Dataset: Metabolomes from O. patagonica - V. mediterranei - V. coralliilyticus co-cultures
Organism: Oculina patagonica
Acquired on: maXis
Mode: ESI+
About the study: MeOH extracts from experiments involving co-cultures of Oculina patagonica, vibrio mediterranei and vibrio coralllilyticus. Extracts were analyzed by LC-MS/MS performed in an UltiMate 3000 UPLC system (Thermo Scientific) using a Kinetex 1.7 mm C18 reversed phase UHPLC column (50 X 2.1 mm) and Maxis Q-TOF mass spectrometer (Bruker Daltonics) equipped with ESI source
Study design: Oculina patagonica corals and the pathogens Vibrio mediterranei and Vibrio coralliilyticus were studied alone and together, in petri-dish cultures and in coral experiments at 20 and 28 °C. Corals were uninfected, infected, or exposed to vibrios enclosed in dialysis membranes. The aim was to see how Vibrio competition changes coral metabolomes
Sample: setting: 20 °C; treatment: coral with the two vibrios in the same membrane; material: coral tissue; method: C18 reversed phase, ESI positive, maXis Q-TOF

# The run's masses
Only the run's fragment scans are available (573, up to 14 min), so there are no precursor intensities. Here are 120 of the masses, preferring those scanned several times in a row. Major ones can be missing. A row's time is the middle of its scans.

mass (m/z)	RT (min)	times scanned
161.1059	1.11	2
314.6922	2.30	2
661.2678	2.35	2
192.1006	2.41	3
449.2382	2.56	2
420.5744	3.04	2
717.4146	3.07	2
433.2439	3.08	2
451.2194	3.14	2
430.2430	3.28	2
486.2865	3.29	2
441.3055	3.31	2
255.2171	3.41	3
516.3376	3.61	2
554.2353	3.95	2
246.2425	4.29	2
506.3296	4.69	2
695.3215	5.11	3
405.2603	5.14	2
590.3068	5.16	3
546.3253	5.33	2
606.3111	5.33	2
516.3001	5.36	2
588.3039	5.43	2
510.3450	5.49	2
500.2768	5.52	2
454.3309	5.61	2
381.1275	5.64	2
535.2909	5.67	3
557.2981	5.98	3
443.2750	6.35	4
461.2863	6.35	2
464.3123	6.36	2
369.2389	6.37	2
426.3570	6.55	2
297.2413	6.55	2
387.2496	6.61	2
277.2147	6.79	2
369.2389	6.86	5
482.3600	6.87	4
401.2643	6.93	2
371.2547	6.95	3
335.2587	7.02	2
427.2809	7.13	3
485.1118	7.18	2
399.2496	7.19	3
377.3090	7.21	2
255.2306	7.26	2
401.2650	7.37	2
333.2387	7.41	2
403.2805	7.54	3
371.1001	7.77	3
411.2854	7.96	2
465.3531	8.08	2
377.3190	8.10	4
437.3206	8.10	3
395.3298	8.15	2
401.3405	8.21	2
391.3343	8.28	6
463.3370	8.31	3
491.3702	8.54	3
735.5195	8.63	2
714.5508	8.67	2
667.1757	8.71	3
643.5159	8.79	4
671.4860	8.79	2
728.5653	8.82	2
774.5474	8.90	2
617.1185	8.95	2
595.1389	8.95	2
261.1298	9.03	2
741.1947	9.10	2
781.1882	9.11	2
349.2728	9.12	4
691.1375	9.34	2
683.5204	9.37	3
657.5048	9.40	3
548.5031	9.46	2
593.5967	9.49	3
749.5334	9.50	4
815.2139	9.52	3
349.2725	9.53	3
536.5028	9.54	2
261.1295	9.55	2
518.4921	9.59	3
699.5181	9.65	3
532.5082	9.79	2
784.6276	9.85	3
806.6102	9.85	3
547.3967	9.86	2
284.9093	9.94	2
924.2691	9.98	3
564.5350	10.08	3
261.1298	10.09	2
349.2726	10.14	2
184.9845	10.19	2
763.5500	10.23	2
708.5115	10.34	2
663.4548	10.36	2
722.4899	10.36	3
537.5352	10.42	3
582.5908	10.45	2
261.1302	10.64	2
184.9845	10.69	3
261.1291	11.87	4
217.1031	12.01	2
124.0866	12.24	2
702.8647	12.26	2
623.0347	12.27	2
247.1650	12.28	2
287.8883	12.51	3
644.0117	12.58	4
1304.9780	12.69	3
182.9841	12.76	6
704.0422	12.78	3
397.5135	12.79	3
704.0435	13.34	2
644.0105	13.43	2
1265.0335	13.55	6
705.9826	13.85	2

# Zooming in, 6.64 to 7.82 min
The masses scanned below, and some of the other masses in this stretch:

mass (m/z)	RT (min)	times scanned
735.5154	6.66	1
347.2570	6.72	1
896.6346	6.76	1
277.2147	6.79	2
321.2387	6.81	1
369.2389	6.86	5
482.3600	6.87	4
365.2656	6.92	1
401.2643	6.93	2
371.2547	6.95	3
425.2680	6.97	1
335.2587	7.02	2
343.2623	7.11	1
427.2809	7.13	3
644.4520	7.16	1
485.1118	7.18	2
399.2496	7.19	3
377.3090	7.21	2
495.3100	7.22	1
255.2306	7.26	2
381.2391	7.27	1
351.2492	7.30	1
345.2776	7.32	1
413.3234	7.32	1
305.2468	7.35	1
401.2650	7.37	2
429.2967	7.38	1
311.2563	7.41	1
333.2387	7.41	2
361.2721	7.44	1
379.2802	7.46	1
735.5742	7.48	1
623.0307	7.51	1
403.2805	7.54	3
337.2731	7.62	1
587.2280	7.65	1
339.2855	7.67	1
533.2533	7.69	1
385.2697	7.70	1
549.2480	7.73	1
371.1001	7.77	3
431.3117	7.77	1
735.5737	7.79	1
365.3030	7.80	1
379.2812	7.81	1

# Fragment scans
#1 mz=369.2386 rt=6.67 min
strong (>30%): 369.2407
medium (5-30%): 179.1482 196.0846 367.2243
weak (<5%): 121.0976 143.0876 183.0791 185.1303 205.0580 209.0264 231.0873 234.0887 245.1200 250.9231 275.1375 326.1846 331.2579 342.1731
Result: Ion formula C22H34NaO3+; adduct and structure open. This ion alone may not settle the call.

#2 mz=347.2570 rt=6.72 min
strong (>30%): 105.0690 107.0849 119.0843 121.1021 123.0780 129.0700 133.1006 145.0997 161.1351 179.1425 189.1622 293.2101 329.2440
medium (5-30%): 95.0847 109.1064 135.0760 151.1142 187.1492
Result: Ion formula C22H35O3+; adduct and structure open.
Peaks: 95.0847 C7H11+; 105.0690 C8H9+; 107.0849 C8H11+; 119.0843 C9H11+; 121.1021 C9H13+; 129.0700 C10H9+; 133.1006 C10H13+; 179.1425 C12H19O+ (C10H16O2 lost); 187.1492 C14H19+ (C8H16O3 lost); 293.2101 C18H29O3+ (C4H6 lost)

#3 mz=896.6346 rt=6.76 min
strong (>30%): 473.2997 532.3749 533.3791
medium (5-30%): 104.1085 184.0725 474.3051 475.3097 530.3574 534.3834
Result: Best ion formula, uncertain: C50H91NO10P+.
Peaks: 184.0725 C5H15NO4P+; 532.3749 C28H55NO6P+

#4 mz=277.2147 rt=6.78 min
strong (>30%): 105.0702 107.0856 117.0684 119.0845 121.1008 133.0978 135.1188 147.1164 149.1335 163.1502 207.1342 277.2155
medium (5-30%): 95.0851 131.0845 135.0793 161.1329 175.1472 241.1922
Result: Ion formula C18H29O2+; adduct and structure open.
Peaks: 95.0851 C7H11+ (C11H18O2 lost); 105.0702 C8H9+ (C10H20O2 lost); 107.0856 C8H11+ (C10H18O2 lost); 119.0845 C9H11+ (C9H18O2 lost); 121.1008 C9H13+ (C9H16O2 lost); 131.0845 C10H11+ (C8H18O2 lost); 135.0793 C9H11O+ (C9H18O lost); 147.1164 C11H15+ (C7H14O2 lost); 149.1335 C11H17+ (C7H12O2 lost); 161.1329 C12H17+ (C6H12O2 lost); 175.1472 C13H19+ (C5H10O2 lost); 277.2155 precursor

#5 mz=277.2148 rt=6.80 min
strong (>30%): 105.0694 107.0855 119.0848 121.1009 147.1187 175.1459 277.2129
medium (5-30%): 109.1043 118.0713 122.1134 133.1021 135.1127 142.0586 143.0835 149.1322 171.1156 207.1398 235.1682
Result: Best ion formula, uncertain: C18H29O2+. Much of the strong signal is not assigned to this ion.

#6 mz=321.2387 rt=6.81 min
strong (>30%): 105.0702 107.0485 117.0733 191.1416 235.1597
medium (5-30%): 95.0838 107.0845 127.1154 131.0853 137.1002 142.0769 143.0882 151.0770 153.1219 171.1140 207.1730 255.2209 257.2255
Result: By mass alone: 105.0702 C8H9+. Formula: undetermined. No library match.

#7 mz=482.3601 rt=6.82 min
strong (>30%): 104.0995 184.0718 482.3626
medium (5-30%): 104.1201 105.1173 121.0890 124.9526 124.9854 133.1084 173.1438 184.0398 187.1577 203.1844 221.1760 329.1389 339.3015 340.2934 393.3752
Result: Ion formula C24H53NO6P+; adduct and structure open. A better scan would help confirm this.

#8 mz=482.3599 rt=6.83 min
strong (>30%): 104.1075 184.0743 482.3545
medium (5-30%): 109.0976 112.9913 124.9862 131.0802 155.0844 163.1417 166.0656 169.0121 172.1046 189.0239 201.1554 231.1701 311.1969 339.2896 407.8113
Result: Likely formula C24H52NO6P ([M+H]+, ion C24H53NO6P+). A better scan would help confirm this.
Peaks: 104.1075 C5H14NO+; 311.1969 C14H32O5P+ (C10H21NO lost); 339.2896 C21H39O3+

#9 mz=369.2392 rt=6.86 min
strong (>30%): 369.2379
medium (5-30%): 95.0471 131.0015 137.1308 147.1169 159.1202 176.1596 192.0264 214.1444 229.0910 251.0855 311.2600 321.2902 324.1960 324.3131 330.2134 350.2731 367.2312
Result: Best ion formula, uncertain: C22H34NaO3+. This ion alone may not settle the call.

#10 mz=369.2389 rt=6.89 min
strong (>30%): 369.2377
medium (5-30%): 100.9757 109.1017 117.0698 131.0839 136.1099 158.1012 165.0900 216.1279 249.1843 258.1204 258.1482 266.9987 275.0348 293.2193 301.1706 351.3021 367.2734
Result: Best ion formula, uncertain: C22H34NaO3+. This ion alone may not settle the call.

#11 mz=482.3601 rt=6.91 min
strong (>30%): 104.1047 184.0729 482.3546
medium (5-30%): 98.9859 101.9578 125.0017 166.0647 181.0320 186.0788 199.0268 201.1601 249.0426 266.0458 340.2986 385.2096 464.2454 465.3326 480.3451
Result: Mass differences fit NH3 to 465.3326. Formula: undetermined. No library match.

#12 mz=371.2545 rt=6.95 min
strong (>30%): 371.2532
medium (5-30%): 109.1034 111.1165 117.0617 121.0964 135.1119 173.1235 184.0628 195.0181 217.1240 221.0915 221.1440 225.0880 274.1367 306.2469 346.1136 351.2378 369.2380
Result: By mass alone: 135.1119 C5H15N2O2+, 121.0964 C4H13N2O2+, 111.1165 C8H15+. Formula: undetermined. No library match.

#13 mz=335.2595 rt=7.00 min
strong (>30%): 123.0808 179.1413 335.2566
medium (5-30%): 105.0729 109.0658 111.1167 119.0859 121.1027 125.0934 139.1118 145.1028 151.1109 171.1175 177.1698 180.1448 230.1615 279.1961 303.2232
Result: Best ion formula, uncertain: C21H35O3+. A better scan would help confirm this.

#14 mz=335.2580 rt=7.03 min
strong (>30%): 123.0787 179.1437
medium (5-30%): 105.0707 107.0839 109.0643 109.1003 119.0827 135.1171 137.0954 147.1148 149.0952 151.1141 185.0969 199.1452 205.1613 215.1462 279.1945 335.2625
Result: Ion formula C21H35O3+; adduct and structure open.
Peaks: 105.0707 C8H9+; 109.0643 C7H9O+; 109.1003 C8H13+; 135.1171 C10H15+; 137.0954 C9H13O+ (C12H22O2 lost); 149.0952 C10H13O+ (C11H22O2 lost); 179.1437 C12H19O+ (C9H16O2 lost); 279.1945 C17H27O3+ (C4H8 lost)

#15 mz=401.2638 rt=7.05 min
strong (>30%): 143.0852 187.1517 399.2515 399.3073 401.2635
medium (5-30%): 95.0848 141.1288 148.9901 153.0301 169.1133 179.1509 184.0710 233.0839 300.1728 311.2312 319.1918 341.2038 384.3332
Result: Best ion formula, uncertain: C23H38NaO4+. This ion alone may not settle the call.

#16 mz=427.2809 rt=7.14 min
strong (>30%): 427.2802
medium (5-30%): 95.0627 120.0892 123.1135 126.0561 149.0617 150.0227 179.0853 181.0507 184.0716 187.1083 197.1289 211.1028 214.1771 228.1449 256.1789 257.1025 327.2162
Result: By mass alone: 126.0561 C6H8NO2+. Formula: undetermined. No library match.

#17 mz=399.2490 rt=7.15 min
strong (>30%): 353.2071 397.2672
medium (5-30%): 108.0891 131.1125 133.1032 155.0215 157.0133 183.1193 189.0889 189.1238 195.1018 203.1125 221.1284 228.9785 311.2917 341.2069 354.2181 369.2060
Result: Best ion formula, uncertain: C23H36NaO4+. A better scan would help confirm this. Much of the strong signal is not assigned to this ion.

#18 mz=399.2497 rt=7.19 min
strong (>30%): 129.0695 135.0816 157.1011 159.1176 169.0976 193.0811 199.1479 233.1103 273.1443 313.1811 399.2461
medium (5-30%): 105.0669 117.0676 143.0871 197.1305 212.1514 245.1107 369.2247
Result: By mass alone: 159.1176 C12H15+, 157.1011 C12H13+, 135.0816 C9H11O+. Formula: undetermined. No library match.

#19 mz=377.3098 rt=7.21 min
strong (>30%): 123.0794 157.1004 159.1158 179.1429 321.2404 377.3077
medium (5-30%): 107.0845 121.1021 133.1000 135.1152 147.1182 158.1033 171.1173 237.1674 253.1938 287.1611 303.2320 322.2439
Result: By mass alone: 171.1173 C13H15+, 147.1182 C11H15+, 121.1021 C9H13+. Formula: undetermined. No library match.

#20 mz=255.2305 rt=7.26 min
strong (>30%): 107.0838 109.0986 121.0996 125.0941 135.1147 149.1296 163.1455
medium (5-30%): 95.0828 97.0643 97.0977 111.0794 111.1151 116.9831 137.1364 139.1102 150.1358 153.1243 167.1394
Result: Ion formula C16H31O2+; adduct and structure open. A better scan would help confirm this. Much of the strong signal is not assigned to this ion.

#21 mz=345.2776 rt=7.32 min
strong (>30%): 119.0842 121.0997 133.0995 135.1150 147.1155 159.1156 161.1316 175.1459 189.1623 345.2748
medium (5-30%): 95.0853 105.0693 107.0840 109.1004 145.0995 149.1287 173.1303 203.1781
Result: Best ion formula, uncertain: C23H37O2+. A better scan would help confirm this.

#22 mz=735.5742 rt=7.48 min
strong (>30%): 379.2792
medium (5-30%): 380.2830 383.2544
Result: Ion formula C42H80NaO8+; adduct and structure open. Likely class: Glycerolipids.
Peaks: 379.2792 C21H40NaO4+

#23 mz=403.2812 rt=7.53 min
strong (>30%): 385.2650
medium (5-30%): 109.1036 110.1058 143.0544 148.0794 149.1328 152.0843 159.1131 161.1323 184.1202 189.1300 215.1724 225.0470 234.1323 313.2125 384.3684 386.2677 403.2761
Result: Best ion formula, uncertain: C23H40NaO4+.

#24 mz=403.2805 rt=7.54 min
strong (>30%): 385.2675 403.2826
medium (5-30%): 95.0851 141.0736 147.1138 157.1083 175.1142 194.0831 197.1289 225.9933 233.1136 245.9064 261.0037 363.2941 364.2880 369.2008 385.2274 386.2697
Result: Best ion formula, uncertain: C23H40NaO4+.

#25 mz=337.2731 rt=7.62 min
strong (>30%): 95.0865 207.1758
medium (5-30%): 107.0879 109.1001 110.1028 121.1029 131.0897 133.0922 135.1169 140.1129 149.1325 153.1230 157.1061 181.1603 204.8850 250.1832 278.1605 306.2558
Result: Ion formula C21H37O3+; adduct and structure open.
Peaks: 95.0865 C7H11+; 109.1001 C8H13+; 135.1169 C10H15+; 149.1325 C11H17+ (C10H20O3 lost); 181.1603 C12H21O+ (C9H16O2 lost); 207.1758 C14H23O+ (C7H14O2 lost)
Ranked candidates for C21H36O3 [M+H]+: Pregnanetriol, CC(O)C1(O)CCC2C3CCC4CC(O)CCC4(C)C3CCC21C, p=34%; CC12CC(CO)C(O)CC1CCC1C2CCC2(C)C1CCC2(C)O, p=8%; none of these, p=58%

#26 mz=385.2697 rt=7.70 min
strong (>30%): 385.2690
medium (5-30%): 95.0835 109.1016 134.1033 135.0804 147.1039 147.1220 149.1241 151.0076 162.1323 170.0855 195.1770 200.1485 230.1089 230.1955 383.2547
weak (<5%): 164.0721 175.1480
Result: Best ion formula, uncertain: C23H38NaO3+. This ion alone may not settle the call.

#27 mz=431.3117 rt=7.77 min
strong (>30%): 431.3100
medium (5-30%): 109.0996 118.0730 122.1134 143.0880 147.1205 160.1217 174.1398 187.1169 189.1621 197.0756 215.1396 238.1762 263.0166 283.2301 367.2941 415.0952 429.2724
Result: Mass differences fit CH2O2 + H2O to 367.2941. Formula: undetermined. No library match.

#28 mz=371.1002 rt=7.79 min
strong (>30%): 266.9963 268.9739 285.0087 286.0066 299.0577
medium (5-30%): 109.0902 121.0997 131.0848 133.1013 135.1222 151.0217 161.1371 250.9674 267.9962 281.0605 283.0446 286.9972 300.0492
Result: Reads as siloxane background ion. A better scan would help confirm this.

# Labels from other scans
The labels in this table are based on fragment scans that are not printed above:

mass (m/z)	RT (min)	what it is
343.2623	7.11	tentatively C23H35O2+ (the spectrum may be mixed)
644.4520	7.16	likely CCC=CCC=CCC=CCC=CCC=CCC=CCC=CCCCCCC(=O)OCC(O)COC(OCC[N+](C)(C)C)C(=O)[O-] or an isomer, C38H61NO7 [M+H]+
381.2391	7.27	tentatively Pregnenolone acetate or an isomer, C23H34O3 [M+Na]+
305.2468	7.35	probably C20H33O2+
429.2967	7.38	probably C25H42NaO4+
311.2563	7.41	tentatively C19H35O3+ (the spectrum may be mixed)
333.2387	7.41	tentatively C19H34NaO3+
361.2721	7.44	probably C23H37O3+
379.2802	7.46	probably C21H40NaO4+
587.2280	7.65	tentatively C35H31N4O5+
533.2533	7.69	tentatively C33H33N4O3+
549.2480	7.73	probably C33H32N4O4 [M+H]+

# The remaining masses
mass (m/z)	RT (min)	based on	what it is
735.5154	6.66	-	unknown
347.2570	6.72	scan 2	C22H35O3+
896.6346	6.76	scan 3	tentatively C50H91NO10P+
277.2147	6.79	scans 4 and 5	C18H29O2+
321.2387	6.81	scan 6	unknown
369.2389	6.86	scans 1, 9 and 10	probably C22H34NaO3+
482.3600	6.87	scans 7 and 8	probably C24H52NO6P [M+H]+
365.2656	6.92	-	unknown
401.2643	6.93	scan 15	tentatively C23H38NaO4+
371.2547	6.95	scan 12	unknown
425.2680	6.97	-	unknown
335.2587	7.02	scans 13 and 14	tentatively C21H35O3+
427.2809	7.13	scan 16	unknown
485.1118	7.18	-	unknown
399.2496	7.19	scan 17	tentatively C23H36NaO4+ (the spectrum may be mixed)
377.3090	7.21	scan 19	unknown
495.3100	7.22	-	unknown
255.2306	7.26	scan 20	probably C16H31O2+ (the spectrum may be mixed)
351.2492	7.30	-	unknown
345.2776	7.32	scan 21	tentatively C23H37O2+
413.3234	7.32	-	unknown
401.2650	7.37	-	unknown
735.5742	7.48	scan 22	C42H80NaO8+
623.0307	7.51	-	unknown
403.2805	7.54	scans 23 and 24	tentatively C23H40NaO4+
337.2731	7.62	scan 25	C21H37O3+
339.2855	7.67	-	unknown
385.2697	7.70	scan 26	tentatively C23H38NaO3+
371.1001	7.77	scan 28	probably a siloxane background ion
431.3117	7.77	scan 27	unknown
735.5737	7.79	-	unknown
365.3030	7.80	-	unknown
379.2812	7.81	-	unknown